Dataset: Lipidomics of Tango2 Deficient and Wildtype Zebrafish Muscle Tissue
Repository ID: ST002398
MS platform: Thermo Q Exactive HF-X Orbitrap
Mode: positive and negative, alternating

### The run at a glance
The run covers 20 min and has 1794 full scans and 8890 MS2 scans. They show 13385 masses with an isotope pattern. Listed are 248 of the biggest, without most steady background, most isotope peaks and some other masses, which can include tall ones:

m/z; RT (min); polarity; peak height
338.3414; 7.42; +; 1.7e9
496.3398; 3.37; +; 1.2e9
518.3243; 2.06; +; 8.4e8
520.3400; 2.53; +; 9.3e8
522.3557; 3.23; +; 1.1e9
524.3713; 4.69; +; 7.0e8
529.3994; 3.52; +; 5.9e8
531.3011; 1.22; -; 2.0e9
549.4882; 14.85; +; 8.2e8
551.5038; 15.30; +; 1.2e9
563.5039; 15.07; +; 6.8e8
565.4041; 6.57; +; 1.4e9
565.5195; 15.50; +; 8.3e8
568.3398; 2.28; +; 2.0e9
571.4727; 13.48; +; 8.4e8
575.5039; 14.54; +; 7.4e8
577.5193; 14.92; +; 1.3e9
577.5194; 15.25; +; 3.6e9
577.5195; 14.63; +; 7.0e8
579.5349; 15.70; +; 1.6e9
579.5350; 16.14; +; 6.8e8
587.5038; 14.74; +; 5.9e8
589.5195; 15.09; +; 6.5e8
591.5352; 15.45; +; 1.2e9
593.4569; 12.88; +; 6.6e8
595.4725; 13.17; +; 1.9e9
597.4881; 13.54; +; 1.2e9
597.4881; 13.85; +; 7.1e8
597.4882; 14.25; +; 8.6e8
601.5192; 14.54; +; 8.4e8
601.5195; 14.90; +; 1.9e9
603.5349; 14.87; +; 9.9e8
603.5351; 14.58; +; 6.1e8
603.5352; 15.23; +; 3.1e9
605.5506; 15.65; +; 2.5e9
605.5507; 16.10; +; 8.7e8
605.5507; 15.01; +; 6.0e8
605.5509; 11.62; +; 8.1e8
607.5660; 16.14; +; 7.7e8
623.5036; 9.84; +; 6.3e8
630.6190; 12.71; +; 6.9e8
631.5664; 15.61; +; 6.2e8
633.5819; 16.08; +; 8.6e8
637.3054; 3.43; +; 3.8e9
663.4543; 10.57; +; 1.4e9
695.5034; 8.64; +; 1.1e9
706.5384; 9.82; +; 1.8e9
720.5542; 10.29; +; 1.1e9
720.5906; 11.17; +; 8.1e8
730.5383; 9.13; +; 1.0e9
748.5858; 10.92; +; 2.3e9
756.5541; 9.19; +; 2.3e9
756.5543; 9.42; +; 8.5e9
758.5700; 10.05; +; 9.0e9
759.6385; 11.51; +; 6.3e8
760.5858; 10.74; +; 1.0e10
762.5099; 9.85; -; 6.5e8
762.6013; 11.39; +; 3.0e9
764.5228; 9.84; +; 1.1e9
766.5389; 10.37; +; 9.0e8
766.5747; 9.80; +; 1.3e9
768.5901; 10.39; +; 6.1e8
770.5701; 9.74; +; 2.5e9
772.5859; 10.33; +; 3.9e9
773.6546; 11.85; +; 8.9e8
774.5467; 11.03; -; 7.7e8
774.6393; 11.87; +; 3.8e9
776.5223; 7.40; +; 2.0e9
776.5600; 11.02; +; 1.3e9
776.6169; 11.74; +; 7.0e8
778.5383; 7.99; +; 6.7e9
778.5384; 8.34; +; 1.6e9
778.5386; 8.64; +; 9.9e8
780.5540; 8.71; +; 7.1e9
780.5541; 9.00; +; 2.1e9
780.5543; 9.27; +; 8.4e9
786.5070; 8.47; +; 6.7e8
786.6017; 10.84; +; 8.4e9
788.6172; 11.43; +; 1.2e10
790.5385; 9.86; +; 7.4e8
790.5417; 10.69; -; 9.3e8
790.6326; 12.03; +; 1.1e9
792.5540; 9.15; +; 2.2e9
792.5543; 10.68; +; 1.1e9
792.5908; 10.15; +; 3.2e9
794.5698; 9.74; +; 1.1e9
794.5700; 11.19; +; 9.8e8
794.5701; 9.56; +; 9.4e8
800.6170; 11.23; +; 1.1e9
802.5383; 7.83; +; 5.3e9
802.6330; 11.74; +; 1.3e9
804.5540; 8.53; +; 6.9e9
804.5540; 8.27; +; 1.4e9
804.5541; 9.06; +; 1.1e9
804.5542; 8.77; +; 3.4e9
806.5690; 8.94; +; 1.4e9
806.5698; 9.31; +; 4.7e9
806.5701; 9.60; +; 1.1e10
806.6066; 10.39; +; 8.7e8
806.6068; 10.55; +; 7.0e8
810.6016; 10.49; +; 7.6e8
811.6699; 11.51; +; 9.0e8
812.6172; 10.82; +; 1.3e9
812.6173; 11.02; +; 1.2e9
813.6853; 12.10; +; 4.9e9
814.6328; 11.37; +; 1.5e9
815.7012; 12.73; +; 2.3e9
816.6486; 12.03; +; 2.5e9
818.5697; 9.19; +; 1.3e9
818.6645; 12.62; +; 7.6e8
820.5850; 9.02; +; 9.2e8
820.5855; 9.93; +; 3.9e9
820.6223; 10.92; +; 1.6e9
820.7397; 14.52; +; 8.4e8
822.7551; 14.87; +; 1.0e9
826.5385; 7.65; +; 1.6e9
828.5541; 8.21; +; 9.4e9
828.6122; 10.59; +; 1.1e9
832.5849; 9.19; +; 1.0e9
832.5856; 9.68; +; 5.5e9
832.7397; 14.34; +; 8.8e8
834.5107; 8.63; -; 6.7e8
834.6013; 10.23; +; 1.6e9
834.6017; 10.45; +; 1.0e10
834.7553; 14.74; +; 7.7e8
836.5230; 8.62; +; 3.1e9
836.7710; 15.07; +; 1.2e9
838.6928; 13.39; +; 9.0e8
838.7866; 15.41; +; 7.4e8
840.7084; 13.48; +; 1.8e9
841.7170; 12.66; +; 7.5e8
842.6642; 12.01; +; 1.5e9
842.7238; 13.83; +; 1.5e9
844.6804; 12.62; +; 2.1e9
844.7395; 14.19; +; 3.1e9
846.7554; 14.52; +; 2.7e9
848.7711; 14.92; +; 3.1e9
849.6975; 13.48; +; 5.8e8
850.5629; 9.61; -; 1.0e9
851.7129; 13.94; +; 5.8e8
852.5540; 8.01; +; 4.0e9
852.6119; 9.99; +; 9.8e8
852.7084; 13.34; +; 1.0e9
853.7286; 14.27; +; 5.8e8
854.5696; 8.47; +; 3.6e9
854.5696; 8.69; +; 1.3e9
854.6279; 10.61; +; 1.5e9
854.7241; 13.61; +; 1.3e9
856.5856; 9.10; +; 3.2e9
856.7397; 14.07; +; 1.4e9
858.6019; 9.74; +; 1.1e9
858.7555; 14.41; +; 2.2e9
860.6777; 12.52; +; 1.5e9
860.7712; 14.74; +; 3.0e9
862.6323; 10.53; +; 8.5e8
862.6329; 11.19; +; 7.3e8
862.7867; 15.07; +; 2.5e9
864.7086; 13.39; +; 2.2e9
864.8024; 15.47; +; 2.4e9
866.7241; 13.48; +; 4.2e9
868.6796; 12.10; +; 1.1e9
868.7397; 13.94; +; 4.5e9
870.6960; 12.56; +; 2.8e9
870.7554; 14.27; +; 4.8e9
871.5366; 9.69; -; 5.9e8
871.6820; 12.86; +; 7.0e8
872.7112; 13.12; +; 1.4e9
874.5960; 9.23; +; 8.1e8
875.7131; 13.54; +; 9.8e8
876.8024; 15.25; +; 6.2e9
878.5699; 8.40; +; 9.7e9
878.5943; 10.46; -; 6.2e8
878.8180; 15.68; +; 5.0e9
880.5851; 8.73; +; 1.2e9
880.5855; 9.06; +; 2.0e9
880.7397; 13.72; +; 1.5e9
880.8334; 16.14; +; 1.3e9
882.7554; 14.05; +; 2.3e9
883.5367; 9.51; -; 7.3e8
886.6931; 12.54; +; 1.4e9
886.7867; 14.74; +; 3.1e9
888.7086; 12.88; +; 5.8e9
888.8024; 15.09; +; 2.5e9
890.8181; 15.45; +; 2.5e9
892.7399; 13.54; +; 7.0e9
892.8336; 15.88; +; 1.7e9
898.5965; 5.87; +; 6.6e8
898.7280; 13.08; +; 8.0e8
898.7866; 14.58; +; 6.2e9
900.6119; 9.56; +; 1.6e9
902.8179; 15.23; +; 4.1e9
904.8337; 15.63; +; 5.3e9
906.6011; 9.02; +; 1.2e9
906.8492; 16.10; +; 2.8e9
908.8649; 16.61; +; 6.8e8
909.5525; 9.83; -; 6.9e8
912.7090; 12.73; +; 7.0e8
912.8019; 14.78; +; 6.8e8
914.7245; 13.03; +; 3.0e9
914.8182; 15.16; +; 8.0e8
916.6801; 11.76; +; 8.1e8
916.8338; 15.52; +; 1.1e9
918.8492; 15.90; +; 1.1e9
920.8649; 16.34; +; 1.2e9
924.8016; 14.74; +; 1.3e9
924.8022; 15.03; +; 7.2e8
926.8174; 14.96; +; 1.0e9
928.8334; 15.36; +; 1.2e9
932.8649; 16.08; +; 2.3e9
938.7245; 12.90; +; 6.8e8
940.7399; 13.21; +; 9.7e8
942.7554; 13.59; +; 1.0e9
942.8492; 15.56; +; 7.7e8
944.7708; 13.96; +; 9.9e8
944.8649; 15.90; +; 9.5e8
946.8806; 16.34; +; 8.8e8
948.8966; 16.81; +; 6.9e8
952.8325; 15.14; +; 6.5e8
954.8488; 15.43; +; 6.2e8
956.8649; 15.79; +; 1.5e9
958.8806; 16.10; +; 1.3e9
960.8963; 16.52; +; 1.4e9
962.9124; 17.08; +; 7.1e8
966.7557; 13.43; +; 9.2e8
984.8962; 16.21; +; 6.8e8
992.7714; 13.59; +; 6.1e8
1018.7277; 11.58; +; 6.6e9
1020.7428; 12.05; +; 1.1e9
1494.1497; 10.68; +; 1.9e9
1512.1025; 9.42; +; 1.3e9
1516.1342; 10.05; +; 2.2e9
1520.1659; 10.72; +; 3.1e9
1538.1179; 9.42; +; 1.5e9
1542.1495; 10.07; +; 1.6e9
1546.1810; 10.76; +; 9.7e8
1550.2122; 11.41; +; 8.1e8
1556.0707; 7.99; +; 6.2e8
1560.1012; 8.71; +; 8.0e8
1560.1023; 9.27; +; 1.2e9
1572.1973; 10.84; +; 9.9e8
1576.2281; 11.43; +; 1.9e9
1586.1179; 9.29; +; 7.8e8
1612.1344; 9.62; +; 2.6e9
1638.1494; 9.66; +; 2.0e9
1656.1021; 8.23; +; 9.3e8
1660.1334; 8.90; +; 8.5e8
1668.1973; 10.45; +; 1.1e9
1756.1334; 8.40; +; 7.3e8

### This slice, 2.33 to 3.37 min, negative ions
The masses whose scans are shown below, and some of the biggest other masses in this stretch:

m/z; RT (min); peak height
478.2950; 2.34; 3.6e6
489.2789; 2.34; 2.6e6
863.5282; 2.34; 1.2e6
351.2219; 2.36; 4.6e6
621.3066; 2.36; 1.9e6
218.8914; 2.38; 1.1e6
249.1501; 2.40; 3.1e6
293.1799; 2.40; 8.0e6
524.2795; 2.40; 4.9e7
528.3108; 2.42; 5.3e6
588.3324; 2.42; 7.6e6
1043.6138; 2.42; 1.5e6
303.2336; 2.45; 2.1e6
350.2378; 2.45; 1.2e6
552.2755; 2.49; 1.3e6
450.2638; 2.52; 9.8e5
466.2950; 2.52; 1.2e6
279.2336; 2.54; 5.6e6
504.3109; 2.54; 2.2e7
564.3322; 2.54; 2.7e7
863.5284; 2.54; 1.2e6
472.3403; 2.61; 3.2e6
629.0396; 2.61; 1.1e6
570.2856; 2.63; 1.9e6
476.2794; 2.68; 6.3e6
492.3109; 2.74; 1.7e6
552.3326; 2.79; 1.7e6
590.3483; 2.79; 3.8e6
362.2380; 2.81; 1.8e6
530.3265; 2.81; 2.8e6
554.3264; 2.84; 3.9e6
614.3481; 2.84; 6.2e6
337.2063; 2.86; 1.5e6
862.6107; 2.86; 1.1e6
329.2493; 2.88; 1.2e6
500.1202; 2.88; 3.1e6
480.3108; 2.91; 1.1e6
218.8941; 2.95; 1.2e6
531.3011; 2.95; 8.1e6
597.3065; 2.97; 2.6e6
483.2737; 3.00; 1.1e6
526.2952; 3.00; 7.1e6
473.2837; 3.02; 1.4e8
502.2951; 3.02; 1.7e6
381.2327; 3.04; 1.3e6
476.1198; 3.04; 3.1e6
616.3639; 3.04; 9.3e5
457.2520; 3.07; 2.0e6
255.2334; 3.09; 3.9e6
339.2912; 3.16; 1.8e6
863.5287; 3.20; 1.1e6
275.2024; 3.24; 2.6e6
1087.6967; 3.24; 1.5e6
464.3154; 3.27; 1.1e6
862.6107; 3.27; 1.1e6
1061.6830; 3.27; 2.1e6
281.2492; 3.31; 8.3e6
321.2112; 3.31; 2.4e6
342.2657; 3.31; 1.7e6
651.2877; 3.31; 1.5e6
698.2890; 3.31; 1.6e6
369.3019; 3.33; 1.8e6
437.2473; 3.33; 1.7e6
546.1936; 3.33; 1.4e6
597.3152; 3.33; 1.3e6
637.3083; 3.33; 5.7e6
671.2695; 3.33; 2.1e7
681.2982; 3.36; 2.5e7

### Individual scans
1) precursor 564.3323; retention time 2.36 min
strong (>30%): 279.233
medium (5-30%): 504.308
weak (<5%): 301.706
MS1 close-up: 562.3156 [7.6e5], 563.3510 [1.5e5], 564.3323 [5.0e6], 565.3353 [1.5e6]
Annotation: LPC 18:2, C26H50NO7P, [M+HCOO]-; lysophosphatidylcholine by its class-specific fragments. Double-bond position and branching are not determined.
Assigned peaks: 279.233 = C18H31O2-

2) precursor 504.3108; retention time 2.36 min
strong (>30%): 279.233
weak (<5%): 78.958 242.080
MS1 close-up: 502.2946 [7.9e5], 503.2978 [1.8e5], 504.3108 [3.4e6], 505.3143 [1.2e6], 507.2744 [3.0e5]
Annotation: Ion C25H47NO7P-, likely [M-H]- of C25H48NO7P; structure open. Estimated probability 0.99.
Assigned peaks: 279.233 = C18H31O2-
Possible structures for C25H48NO7P [M-H]- (probability): CCCCCC=CCC=CCCCCCCCC(=O)OCC(O)COP(=O)(O)OCCN(C)C (in silico) (0.13); CCCCCC=CCC=CCCCCCCCC(=O)OC(CO)COP(=O)(O)OCCN(C)C (0.13); not listed (0.74)

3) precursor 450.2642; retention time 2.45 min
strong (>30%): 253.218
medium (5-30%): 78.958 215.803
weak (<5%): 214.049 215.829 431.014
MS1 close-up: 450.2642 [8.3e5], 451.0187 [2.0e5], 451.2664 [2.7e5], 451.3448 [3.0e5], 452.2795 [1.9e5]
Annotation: Lipid: LPE 16:1 (C21H42NO7P, [M-H]-). Double-bond position and branching are not determined.
Assigned peaks: 253.218 = C16H29O2-

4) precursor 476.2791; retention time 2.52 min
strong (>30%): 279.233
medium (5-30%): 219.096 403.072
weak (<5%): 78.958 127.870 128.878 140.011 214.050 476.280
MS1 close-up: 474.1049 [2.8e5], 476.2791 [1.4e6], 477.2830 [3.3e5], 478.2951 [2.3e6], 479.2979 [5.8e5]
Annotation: lysophosphatidylethanolamine; LPE 18:2; C23H44NO7P; [M-H]-.
Assigned peaks: 476.280 = precursor; 279.233 = C18H31O2-

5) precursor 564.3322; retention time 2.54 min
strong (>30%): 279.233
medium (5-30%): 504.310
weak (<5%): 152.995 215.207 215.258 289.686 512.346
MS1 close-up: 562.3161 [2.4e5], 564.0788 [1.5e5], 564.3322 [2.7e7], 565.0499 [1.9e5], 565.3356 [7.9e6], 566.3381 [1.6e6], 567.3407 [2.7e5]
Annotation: [M+HCOO]- of LPC 18:2, C26H50NO7P (rule-based lipid annotation). Double-bond position and branching are not determined.
Assigned peaks: 504.310 = C25H47NO7P- (loss of C2H4O2); 279.233 = C18H31O2-

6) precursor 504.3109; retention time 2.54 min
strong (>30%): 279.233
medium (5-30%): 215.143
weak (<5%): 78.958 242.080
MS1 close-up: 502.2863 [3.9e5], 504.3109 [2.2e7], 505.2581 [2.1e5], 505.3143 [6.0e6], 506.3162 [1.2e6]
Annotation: Ion C25H47NO7P-, likely [M-H]- of C25H48NO7P; structure open. Estimated probability 0.99.
Assigned peaks: 279.233 = C18H31O2-
Possible structures for C25H48NO7P [M-H]- (probability): CCCCCC=CCC=CCCCCCCCC(=O)OCC(O)COP(=O)(O)OCCN(C)C (in silico) (0.13); CCCCCC=CCC=CCCCCCCCC(=O)OC(CO)COP(=O)(O)OCCN(C)C (0.13); not listed (0.74)

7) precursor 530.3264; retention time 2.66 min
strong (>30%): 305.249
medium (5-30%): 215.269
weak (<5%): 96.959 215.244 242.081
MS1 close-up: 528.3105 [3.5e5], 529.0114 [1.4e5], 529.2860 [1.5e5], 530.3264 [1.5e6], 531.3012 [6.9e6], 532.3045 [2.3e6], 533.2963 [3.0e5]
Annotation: Ion C27H49NO7P-, likely [M-H]- of C27H50NO7P; structure open. Estimated probability 0.93. Likely class: Glycerophospholipids.
Assigned peaks: 305.249 = C20H33O2-
Possible structures for C27H50NO7P [M-H]- (probability): CCCCCCCCC=CCC=CCC=CCCCC(=O)OCC(O)COP(=O)(O)OCCN(C)C (in silico) (0.12); not listed (0.88)

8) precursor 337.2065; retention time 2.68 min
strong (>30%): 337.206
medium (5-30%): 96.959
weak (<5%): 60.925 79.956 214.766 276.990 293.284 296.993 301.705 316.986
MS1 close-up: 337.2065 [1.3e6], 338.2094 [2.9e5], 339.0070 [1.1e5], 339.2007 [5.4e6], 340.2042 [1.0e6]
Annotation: The ion is C16H33O5S-.

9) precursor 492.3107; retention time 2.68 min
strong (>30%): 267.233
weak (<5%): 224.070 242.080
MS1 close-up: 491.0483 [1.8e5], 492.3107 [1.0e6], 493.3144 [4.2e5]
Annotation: Ion C24H47NO7P-, likely [M-H]- of C24H48NO7P; structure open. Estimated probability 0.73.
Assigned peaks: 267.233 = C17H31O2-
Possible structures for C24H48NO7P [M-H]- (probability): CCCCCCCC=CCCCCCCCC(=O)OCC(O)COP(=O)(O)OCCN(C)C (in silico) (0.10); CCCCCCC1CC1CCCCCCCC(=O)OCC(O)COP(=O)(O)OCCN(C)C (in silico) (0.05); not listed (0.85)

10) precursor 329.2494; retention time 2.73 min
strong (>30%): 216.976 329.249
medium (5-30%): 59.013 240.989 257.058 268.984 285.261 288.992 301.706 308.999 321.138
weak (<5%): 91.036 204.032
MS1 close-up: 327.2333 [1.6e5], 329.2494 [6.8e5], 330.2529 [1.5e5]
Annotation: The ion is C22H33O2-. A better scan would help confirm this.

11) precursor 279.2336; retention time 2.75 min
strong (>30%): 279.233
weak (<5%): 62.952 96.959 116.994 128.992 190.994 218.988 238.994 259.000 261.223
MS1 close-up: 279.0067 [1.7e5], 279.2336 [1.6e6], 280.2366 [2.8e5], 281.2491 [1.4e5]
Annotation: This mass peaks at the same time as that of scan 1, which has this ion among its fragments, so it may be a piece formed before the scan. From this scan alone: The ion is C18H31O2-. May be an in-source fragment.

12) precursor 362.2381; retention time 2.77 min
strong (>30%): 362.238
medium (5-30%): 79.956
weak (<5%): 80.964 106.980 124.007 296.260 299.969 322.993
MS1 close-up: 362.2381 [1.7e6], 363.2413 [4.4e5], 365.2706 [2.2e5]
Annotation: Best ion formula, uncertain: C18H36NO4S-. This spectrum alone may not be enough to confirm it.

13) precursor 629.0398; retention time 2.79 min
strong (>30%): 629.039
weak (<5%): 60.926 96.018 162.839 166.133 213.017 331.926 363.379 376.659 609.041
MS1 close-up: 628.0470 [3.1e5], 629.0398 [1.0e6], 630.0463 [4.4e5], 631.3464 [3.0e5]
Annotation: Reads as inorganic or metal-containing ion. A better scan would help confirm this. Estimated probability 0.78.

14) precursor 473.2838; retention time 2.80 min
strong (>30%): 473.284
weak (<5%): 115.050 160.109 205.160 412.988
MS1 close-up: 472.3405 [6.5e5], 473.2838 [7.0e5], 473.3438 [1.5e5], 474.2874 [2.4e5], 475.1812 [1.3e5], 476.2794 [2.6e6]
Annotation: Best ion formula, uncertain: C28H42O4P-. A better scan would help confirm this.

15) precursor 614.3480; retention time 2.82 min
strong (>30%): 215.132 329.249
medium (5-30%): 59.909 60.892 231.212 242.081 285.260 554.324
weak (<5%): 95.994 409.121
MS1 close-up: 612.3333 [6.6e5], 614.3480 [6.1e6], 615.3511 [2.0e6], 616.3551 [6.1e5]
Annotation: lysophosphatidylcholine; LPC 22:5; C30H52NO7P; [M+HCOO]-.
Assigned peaks: 329.249 = C22H33O2-; 285.260 = C21H33-; 242.081 = C7H17NO6P-; 231.212 = C17H27-; 215.132 = C14H17NO-•

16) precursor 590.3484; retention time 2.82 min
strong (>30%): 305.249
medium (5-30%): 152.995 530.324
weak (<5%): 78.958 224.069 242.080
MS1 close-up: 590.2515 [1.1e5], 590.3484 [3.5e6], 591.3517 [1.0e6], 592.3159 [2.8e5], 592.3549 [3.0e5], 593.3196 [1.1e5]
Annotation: Lipid: LPC 20:3 (C28H52NO7P, [M+HCOO]-). The chain is known only by its carbons and double bonds.
Assigned peaks: 305.249 = C20H33O2-

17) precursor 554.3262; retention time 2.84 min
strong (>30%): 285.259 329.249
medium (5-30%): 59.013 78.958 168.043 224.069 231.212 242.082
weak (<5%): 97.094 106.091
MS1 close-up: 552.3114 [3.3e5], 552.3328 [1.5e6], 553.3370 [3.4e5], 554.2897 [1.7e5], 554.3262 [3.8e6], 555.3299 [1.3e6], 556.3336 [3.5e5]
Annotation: Ion C29H49NO7P-, likely [M-H]- of C29H50NO7P; structure open. Estimated probability 0.92.
Assigned peaks: 329.249 = C22H33O2-; 285.259 = C21H33-; 242.082 = C7H17NO6P-; 231.212 = C17H27-; 168.043 = C4H11NO4P-
Possible structures for C29H50NO7P [M-H]- (probability): CCCCCC=CCC=CCC=CCC=CCC=CCCC(=O)OCC(O)COP(=O)(O)OCCN(C)C (in silico) (0.19); not listed (0.81)

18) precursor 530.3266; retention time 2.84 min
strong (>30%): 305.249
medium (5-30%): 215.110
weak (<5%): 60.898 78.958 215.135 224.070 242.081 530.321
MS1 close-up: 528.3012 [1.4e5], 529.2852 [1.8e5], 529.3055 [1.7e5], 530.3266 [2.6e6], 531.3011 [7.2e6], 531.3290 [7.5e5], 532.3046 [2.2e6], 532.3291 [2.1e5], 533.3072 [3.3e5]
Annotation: Ion C27H49NO7P-, likely [M-H]- of C27H50NO7P; structure open. Estimated probability 0.95.
Assigned peaks: 305.249 = C20H33O2-; 215.110 = C14H15O2-
Possible structures for C27H50NO7P [M-H]- (probability): CCCCCCCCC=CCC=CCC=CCCCC(=O)OCC(O)COP(=O)(O)OCCN(C)C (in silico) (0.12); not listed (0.88)

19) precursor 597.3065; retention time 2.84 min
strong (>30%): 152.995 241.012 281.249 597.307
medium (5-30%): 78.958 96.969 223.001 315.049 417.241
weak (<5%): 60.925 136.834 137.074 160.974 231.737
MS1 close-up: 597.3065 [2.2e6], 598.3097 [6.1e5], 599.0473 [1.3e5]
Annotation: Lipid: LPI 18:1 (C27H51O12P, [M-H]-). The chain is known only by its carbons and double bonds.
Assigned peaks: 597.307 = precursor; 315.049 = C9H16O10P-; 281.249 = C18H33O2-; 241.012 = C6H10O8P-; 223.001 = C6H8O7P-

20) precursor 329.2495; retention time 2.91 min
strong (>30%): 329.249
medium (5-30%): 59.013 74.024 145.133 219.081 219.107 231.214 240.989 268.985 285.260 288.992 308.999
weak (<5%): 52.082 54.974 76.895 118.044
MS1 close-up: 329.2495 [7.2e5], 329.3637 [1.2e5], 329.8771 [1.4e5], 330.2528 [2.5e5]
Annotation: Elutes with scan 15, whose fragments include this mass, so it may be a piece broken off in the ion source. From this scan alone: Likely the lipid FA 22:5 (C22H34O2, [M-H]-).

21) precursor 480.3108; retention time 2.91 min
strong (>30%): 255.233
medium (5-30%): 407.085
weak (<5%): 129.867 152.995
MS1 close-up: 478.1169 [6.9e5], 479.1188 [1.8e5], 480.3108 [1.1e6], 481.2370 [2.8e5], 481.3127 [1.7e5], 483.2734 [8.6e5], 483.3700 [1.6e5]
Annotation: Candidate ion formulas, none certain: C23H47NO7P-, score 0.71. The first would be C23H48NO7P as [M-H]-. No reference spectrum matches.

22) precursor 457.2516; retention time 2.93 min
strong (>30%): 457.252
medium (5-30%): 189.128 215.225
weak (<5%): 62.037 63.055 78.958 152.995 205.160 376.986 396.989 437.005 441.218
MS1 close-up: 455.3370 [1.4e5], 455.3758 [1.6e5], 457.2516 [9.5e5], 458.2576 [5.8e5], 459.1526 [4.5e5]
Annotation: Formula: undetermined. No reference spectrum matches.

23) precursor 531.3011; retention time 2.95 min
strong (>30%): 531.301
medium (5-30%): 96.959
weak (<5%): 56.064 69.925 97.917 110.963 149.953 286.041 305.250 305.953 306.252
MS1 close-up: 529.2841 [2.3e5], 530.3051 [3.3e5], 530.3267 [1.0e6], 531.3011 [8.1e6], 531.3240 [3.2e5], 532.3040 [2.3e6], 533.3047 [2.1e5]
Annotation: Best ion formula, uncertain: C27H47O8S-. A better scan would help confirm this.

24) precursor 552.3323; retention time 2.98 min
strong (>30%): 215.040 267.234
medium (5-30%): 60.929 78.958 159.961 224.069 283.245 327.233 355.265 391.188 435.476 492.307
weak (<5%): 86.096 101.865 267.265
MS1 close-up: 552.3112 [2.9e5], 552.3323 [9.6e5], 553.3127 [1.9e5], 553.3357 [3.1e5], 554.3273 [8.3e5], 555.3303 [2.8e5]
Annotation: Likely the lipid LPC 17:1 (C25H50NO7P, [M+HCOO]-).

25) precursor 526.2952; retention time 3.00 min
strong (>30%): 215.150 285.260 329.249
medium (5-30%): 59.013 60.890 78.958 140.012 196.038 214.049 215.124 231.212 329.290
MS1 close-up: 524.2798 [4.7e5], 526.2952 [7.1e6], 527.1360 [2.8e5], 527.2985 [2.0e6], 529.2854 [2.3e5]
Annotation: Lipid: LPE 22:5 (C27H46NO7P, [M-H]-). Double-bond position and branching are not determined.
Assigned peaks: 329.249 = C22H33O2-; 285.260 = C21H33-; 231.212 = C17H27-; 214.049 = C5H13NO6P-; 196.038 = C5H11NO5P-; 140.012 = C2H7NO4P-

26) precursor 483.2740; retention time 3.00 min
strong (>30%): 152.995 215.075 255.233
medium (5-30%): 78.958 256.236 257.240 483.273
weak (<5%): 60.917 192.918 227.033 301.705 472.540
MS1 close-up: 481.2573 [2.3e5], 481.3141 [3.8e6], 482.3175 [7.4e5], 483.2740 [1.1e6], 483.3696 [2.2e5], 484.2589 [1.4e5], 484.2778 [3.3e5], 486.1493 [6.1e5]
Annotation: Lipid: LPG 16:0 (C22H45O9P, [M-H]-).
Assigned peaks: 483.273 = precursor; 255.233 = C16H31O2-

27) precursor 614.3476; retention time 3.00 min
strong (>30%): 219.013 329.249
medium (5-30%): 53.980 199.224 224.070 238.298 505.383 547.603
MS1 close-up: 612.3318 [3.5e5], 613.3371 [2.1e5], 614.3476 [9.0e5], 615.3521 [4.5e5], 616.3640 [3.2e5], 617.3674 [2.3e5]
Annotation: Best ion formula, uncertain: C31H53NO9P-.

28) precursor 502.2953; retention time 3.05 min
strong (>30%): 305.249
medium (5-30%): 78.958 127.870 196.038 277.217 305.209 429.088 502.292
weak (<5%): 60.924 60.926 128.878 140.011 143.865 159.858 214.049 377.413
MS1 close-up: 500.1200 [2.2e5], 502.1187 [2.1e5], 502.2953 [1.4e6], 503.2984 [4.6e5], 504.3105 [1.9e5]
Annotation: [M-H]- of LPE 20:3, C25H46NO7P (rule-based lipid annotation).
Assigned peaks: 502.292 = precursor; 305.249 = C20H33O2-; 277.217 = C18H29O2-

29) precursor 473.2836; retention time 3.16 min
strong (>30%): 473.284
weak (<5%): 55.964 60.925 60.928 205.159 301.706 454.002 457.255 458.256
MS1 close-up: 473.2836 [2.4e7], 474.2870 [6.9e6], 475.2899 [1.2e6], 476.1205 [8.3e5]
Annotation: Best ion formula, uncertain: C28H42O4P-. A better scan would help confirm this.

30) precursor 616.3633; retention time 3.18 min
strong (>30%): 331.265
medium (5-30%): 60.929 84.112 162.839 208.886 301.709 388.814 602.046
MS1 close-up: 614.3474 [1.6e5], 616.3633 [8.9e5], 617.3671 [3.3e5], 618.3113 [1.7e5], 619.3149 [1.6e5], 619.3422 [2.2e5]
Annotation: Likely the lipid LPC 22:4 (C30H54NO7P, [M+HCOO]-). Estimated probability 0.76.
Assigned peaks: 331.265 = C22H35O2-

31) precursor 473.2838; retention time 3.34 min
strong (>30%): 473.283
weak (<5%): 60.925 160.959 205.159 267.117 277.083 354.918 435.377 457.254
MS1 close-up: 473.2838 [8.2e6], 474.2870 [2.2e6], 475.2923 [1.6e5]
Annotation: Best ion formula, uncertain: C28H42O4P-. A better scan would help confirm this.

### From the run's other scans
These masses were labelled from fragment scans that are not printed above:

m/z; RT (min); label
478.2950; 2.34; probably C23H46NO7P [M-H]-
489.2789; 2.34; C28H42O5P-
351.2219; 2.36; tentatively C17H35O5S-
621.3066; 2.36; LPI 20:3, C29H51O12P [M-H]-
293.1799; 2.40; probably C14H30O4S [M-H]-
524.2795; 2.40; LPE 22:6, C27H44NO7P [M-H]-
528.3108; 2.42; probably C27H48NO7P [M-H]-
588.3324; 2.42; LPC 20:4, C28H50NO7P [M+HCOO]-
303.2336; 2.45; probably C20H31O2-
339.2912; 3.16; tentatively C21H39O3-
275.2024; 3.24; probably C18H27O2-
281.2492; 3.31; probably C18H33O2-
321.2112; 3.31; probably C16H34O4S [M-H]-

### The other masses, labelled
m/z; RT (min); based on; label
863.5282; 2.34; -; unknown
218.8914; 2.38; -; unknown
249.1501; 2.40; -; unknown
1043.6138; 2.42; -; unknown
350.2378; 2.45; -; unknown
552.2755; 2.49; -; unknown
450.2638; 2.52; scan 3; LPE 16:1, C21H42NO7P [M-H]-
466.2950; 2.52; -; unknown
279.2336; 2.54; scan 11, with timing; C18H31O2-, probably an in-source fragment of the molecule that gives 564.3322 (LPC 18:2)
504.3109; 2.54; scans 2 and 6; probably C25H48NO7P [M-H]-
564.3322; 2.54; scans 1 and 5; LPC 18:2, C26H50NO7P [M+HCOO]-
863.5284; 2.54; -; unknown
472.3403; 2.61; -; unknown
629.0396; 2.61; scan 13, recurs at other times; probably an inorganic or metal-containing ion (perhaps background, or a peak's tail)
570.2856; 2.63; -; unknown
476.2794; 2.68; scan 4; LPE 18:2, C23H44NO7P [M-H]-
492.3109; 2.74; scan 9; probably C24H48NO7P [M-H]-
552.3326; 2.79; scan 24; likely LPC 17:1, C25H50NO7P [M+HCOO]-
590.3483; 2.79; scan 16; LPC 20:3, C28H52NO7P [M+HCOO]-
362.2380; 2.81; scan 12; tentatively C18H36NO4S-
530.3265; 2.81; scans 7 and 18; probably C27H50NO7P [M-H]-
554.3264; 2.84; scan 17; probably C29H50NO7P [M-H]-
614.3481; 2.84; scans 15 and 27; LPC 22:5, C30H52NO7P [M+HCOO]-
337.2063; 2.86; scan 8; probably C16H33O5S-
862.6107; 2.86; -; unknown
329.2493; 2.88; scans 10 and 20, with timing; likely FA 22:5, C22H34O2 [M-H]-, though it may just be an in-source fragment of the molecule that gives 614.3481 (LPC 22:5)
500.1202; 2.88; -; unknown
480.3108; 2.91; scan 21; unknown
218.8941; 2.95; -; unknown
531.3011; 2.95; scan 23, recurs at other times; tentatively C27H47O8S- (perhaps background, or a peak's tail)
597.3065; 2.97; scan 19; LPI 18:1, C27H51O12P [M-H]-
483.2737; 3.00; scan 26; LPG 16:0, C22H45O9P [M-H]-
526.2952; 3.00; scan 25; LPE 22:5, C27H46NO7P [M-H]-
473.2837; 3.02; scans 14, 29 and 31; tentatively C28H42O4P-
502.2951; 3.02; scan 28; LPE 20:3, C25H46NO7P [M-H]-
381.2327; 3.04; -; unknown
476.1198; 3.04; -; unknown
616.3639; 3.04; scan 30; likely LPC 22:4, C30H54NO7P [M+HCOO]-
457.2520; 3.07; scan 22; unknown
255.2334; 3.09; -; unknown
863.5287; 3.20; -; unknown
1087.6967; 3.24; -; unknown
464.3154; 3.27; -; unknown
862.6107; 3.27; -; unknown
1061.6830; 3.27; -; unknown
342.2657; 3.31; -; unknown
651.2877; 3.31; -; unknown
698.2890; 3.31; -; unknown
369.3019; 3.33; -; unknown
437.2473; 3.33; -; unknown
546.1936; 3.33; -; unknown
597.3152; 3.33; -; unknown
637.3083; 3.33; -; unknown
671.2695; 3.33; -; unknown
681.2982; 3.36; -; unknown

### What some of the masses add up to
- At 2.54 min, 2 masses probably come from one molecule, LPC 18:2 (C26H50NO7P): 564.3322 [M+HCOO]- and 279.2336 fragment.